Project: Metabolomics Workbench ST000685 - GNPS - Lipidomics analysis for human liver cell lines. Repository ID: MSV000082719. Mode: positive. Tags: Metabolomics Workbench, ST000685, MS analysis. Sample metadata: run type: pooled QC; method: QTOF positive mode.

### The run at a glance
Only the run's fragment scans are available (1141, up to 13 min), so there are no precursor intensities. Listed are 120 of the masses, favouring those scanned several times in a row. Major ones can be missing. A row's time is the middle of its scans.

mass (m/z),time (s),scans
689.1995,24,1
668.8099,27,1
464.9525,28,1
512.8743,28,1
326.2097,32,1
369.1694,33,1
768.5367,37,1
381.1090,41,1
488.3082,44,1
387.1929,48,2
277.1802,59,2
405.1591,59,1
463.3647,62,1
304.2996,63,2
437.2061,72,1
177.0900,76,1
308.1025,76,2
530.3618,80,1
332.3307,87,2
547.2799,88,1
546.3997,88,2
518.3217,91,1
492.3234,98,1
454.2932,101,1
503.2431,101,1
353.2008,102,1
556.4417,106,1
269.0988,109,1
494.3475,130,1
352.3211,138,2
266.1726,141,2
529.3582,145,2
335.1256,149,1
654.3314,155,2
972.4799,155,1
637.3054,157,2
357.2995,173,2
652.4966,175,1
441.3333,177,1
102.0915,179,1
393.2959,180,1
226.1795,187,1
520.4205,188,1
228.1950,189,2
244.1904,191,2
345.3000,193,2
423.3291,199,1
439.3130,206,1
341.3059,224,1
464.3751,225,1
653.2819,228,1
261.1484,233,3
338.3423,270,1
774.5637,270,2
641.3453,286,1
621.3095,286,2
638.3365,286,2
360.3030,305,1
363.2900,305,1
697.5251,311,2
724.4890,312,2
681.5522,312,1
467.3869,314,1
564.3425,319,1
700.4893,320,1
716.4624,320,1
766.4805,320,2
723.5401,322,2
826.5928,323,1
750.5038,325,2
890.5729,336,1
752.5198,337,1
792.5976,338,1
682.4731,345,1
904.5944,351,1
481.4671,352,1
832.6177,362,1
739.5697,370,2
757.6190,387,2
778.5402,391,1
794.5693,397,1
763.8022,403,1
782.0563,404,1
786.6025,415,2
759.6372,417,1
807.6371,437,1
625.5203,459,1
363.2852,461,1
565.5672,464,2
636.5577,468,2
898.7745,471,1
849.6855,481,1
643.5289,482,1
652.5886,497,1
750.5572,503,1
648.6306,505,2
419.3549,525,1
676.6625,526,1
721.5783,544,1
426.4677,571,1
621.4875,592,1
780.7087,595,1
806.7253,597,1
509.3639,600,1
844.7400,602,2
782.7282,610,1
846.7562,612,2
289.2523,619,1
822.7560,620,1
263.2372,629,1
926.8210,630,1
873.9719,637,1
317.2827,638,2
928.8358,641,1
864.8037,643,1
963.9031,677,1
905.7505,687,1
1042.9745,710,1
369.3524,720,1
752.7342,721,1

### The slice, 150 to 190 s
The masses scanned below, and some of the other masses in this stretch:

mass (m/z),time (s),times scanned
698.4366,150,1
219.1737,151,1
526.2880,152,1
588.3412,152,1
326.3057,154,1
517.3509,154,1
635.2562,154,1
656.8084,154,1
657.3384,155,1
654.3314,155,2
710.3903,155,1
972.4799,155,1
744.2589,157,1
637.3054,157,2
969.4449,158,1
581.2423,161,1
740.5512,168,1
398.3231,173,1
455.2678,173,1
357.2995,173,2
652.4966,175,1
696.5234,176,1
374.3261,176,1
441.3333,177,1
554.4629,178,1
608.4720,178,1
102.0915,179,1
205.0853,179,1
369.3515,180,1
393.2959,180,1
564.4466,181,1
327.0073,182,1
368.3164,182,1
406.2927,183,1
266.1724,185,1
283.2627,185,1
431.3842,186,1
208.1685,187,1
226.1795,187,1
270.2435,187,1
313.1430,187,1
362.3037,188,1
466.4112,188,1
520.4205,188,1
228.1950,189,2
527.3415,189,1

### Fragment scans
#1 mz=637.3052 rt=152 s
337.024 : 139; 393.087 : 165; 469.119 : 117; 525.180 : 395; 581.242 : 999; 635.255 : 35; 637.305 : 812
Ion formula probably C33H51O8P2+. Another ion of the same compound would help confirm this.
Assigned peaks:
  637.305 precursor
  581.242 C29H43O8P2+
  525.180 C25H35O8P2+
  469.119 C21H27O8P2+
  393.087 C15H23O8P2+

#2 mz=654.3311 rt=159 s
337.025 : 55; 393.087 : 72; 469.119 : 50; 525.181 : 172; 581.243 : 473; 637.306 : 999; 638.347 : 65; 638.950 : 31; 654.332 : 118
Tentatively CC(C)(C)c1ccc(OP2(=O)OCC3(CO2)COP(=O)(Oc2ccc(C(C)(C)C)cc2C(C)(C)C)OC3)c(C(C)(C)C)c1 (C33H50O8P2, [M+NH4]+).
Candidates for C33H50O8P2 [M+NH4]+, with the chance of each:
  CC(C)(C)c1ccc(OP2(=O)OCC3(CO2)COP(=O)(Oc2ccc(C(C)(C)C)cc2C(C)(C)C)OC3)c(C(C)(C)C)c1 0.63
  not listed 0.37
Assigned peaks:
  654.332 precursor
  637.306 C33H51O8P2+
  581.243 C29H43O8P2+
  525.181 C25H35O8P2+
  469.119 C21H27O8P2+
  393.087 C15H23O8P2+

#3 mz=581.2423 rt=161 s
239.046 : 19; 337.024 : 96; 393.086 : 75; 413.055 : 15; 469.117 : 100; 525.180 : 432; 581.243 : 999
Neutral losses: C4H8 to 525.180. Tentative formulas, best first: C23H42NaO15+, score 0.11. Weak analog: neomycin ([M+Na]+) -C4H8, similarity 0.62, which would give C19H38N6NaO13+.

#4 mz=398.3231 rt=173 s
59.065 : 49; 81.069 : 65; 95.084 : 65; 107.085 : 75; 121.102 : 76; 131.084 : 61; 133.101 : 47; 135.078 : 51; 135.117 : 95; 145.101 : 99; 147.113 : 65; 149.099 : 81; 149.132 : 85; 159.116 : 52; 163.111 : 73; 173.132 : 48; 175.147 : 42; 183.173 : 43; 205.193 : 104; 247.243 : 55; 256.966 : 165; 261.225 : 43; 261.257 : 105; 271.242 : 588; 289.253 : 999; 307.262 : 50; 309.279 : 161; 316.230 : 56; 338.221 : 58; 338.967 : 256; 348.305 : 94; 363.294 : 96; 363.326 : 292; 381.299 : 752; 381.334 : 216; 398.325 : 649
C23H44NO4+; most likely C23H40O4 as [M+NH4]+. No structure assigned.
Assigned peaks:
  398.325 precursor
  381.299 C23H41O4+
  309.279 C20H37O2+
  307.262 C20H35O2+
  289.253 C20H33O+
  271.242 C20H31+
  261.257 C19H33+
  247.243 C18H31+
  205.193 C15H25+
  183.173 C12H23O+
  175.147 C13H19+
  173.132 C13H17+
  163.111 C11H15O+
  159.116 C12H15+
  149.132 C11H17+
  145.101 C11H13+
  135.117 C10H15+
  133.101 C10H13+
  121.102 C9H13+
  107.085 C8H11+
  95.084 C7H11+
  81.069 C6H9+

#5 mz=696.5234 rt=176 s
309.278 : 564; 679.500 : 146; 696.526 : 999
[M+NH4]+ of C36H70O11; a weak lead is CCCCCCCCC=CCCCCCCCC(=O)OCCOCCOCCOCCOCCOCCOCCOCCOCCO or something close to it.
Assigned peaks:
  696.526 precursor
  679.500 C36H71O11+
  309.278 C20H37O2+

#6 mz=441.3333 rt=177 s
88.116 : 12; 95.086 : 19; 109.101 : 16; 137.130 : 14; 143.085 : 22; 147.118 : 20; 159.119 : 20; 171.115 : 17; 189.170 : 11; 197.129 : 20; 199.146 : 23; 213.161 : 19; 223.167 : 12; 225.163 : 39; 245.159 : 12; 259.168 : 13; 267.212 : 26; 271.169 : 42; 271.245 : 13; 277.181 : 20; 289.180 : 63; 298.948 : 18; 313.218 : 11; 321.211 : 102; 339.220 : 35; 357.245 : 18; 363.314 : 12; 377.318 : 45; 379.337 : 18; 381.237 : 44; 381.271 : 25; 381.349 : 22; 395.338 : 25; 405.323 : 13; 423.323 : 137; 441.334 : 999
Ion formula probably C29H45O3+. A better scan would help confirm this.
Candidates for C29H44O3 [M+H]+, with the chance of each:
  Antcamphorol K, C=C(CCC(C)C1CCC2(O)C3=C(C(=O)CC12C)C1(C)CCC(=O)C(C)C1CC3)C(C)C 0.07
  CC(=O)C=CCC(C)C1CCC2(C)C3=C(CCC12C)C1(C)CCC(O)C(C)(C)C1CC3=O 0.03
  not listed 0.90
Assigned peaks:
  441.334 precursor
  423.323 C29H43O2+
  379.337 C28H43+
  377.318 C28H41+
  357.245 C23H33O3+
  313.218 C21H29O2+
  289.180 C18H25O3+
  277.181 C17H25O3+
  271.169 C18H23O2+
  267.212 C20H27+
  259.168 C17H23O2+
  225.163 C17H21+
  199.146 C15H19+
  171.115 C13H15+
  147.118 C11H15+
  143.085 C11H11+
  109.101 C8H13+
  95.086 C7H11+

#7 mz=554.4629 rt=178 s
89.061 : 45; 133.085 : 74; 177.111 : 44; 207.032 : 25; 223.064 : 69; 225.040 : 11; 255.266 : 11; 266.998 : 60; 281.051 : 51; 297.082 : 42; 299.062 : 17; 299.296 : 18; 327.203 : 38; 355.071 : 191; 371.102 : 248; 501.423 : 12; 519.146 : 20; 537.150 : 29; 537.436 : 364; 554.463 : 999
Neutral losses: NH3 to 537.436. Low-mass fragments fit 89.061 C4H9O2+.

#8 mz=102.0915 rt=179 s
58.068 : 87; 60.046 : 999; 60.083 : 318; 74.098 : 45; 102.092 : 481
Ion formula probably C5H12NO+.

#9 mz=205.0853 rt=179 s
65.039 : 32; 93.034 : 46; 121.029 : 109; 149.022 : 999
[M+H-H2O]+ of C12H14O4; probably Monobutyl phthalate, CCCCOC(=O)c1ccccc1C(=O)O or a near isomer. Class: Benzene and substituted derivatives.
Candidates for C12H14O4 [M+H-H2O]+, with the chance of each:
  Monobutyl phthalate, CCCCOC(=O)c1ccccc1C(=O)O 0.41
  not listed 0.59
Assigned peaks:
  149.022 C8H5O3+
  121.029 C7H5O2+
  93.034 C6H5O+

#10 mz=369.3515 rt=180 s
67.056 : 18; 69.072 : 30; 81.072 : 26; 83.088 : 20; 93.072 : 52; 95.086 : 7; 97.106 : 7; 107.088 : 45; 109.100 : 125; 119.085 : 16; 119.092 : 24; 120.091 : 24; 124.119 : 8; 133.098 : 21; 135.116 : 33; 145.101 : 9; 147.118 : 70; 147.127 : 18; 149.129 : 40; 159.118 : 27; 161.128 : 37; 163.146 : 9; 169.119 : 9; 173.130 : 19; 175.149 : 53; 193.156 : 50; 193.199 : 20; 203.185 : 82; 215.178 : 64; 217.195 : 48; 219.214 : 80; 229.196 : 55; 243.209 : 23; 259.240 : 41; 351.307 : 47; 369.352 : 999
Ion formula C27H45+; adduct and structure open.

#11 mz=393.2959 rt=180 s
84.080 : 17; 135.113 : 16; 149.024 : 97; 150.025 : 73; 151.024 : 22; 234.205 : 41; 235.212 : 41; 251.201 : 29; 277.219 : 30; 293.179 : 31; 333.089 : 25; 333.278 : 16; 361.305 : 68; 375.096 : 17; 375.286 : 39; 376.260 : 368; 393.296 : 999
Ion formula C22H42NaO4+; adduct and structure open.

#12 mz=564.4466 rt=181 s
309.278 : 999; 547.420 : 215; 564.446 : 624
[M+NH4]+ of C30H58O8; probably CCCCCCCCC=CCCCCCCCC(=O)OCCOCCOCCOCCOCCOCCO or a near isomer. Class: Fatty Acyls.
Assigned peaks:
  564.446 precursor
  547.420 C30H59O8+
  309.278 C20H37O2+

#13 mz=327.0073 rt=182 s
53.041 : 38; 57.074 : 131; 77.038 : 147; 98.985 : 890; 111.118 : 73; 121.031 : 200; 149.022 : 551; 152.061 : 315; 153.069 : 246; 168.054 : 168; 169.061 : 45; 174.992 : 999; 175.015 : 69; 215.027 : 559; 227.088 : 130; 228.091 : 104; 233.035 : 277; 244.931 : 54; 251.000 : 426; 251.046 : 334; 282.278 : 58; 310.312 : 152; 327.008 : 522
[M+H]+ of C9H18Cl3O4P; a weak lead is Tris(1-chloro-2-propyl)phosphate, CC(CCl)OP(=O)(OC(C)CCl)OC(C)CCl or something close to it.

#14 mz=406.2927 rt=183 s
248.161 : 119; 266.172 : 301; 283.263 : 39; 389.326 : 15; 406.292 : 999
Ion formula probably C22H41NNaO4+.
Assigned peaks:
  406.292 precursor
  283.263 C18H35O2+
  266.172 C13H25NNaO3+
  248.161 C13H23NNaO2+

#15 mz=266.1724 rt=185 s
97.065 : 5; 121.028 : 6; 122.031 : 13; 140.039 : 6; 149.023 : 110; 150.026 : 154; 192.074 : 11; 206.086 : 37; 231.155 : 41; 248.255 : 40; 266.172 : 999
Ion formula C13H25NNaO3+; adduct and structure open. Another ion of the same compound would help confirm this.

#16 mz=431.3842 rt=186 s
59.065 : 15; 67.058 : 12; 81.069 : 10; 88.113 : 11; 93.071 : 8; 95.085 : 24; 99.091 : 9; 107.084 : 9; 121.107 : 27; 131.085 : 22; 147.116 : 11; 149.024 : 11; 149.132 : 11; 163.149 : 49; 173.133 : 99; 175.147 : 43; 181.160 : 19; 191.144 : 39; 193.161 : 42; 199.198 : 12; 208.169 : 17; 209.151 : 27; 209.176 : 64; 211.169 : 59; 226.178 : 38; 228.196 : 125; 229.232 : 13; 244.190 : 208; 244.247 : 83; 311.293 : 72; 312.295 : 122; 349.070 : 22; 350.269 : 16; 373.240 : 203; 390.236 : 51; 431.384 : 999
Low-mass fragments fit 173.133 C13H17+, 163.149 C12H19+, 149.132 C11H17+, 88.113 C5H14N+.

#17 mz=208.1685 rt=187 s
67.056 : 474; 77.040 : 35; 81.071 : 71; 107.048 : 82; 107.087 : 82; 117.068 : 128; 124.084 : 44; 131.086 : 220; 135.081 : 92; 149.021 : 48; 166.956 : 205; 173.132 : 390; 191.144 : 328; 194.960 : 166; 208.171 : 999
Ion formula probably C13H22NO+. Another ion of the same compound would help confirm this.
Assigned peaks:
  208.171 precursor
  191.144 C13H19O+
  173.132 C13H17+
  135.081 C9H11O+
  131.086 C10H11+
  107.048 C7H7O+
  81.071 C6H9+

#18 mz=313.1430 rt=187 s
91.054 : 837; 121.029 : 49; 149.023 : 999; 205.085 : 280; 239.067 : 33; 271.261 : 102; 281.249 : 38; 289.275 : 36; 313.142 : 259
[M+H]+ of C19H20O4; probably Benzyl butyl phthalate, CCCCOC(=O)c1ccccc1C(=O)OCc1ccccc1 or a near isomer.
Candidates for C19H20O4 [M+H]+, with the chance of each:
  Benzyl butyl phthalate, CCCCOC(=O)c1ccccc1C(=O)OCc1ccccc1 0.45
  not listed 0.55
Assigned peaks:
  313.142 precursor
  205.085 C12H13O3+
  149.023 C8H5O3+
  121.029 C7H5O2+
  91.054 C7H7+

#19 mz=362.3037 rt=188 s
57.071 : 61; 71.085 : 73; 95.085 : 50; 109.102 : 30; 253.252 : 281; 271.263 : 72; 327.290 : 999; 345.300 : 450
Tentative formulas, best first: C23H40NO2+, score 0.52. Top candidate: [M+H]+ of C23H39NO2. Assuming C23H40NO2+: assigned ions: 271.263 C17H35O2+, 253.252 C17H33O+, 95.085 C7H11+, 71.085 C5H11+.

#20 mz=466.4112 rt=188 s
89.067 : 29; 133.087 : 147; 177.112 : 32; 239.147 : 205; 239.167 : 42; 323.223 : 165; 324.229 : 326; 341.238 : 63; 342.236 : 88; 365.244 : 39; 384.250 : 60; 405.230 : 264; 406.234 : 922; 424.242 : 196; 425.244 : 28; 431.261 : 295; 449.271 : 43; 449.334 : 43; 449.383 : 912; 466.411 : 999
Ion formula probably C25H56NO6+. This spectrum alone may not be enough to confirm it.

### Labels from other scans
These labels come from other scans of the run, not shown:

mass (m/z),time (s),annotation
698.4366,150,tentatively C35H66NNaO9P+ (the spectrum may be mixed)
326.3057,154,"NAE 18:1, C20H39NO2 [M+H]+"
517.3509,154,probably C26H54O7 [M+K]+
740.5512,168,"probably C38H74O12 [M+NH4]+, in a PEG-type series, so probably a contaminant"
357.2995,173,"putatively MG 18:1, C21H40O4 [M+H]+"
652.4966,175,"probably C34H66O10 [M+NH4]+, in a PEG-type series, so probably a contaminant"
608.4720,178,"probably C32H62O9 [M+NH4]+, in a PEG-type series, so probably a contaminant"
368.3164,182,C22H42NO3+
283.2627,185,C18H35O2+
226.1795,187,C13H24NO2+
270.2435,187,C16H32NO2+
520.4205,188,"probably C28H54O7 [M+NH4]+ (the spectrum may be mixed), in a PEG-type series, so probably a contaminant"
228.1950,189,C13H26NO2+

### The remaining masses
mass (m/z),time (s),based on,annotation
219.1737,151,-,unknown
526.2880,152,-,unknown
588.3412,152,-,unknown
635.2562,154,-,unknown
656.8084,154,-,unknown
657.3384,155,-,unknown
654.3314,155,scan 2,"tentatively CC(C)(C)c1ccc(OP2(=O)OCC3(CO2)COP(=O)(Oc2ccc(C(C)(C)C)cc2C(C)(C)C)OC3)c(C(C)(C)C)c1, C33H50O8P2 [M+NH4]+, usually a lab contaminant"
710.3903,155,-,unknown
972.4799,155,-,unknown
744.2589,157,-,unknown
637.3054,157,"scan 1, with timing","probably [M+H]+ of the molecule that gives 654.3314 (C33H50O8P2), usually a lab contaminant"
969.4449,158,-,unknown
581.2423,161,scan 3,unknown
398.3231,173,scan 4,probably C23H40O4 [M+NH4]+
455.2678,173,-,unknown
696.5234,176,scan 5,"tentatively CCCCCCCCC=CCCCCCCCC(=O)OCCOCCOCCOCCOCCOCCOCCOCCOCCO or an isomer, C36H70O11 [M+NH4]+, usually a lab contaminant"
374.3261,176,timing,probably [M+NH4]+ of the molecule that gives 357.2995 (putatively MG 18:1)
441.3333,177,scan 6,tentatively C29H45O3+
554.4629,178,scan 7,unknown
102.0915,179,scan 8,tentatively C5H12NO+
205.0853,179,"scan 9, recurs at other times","likely Monobutyl phthalate or an isomer, C12H14O4 [M+H-H2O]+, usually a lab contaminant (perhaps background, or a peak's tail)"
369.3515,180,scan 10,probably C27H45+
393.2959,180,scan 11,probably C22H42NaO4+
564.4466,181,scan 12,"likely CCCCCCCCC=CCCCCCCCC(=O)OCCOCCOCCOCCOCCOCCO or an isomer, C30H58O8 [M+NH4]+, usually a lab contaminant"
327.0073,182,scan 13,"tentatively Tris(1-chloro-2-propyl)phosphate or an isomer, C9H18Cl3O4P [M+H]+, usually a lab contaminant"
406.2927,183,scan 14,tentatively C22H41NNaO4+
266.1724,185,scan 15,probably C13H25NNaO3+
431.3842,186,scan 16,unknown
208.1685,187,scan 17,tentatively C13H22NO+
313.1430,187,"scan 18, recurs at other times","likely Benzyl butyl phthalate or an isomer, C19H20O4 [M+H]+, usually a lab contaminant (perhaps background, or a peak's tail)"
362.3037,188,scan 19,unknown
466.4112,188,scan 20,tentatively C25H56NO6+
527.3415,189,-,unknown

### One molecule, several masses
- At 155 s, 2 masses probably come from one molecule, tentatively CC(C)(C)c1ccc(OP2(=O)OCC3(CO2)COP(=O)(Oc2ccc(C(C)(C)C)cc2C(C)(C)C)OC3)c(C(C)(C)C)c1 (C33H50O8P2), usually a lab contaminant: 654.3314 [M+NH4]+ and 637.3054 [M+H]+.
- At 173 s, 2 masses probably come from one molecule, putatively MG 18:1 (C21H40O4): 357.2995 [M+H]+ and 374.3261 [M+NH4]+.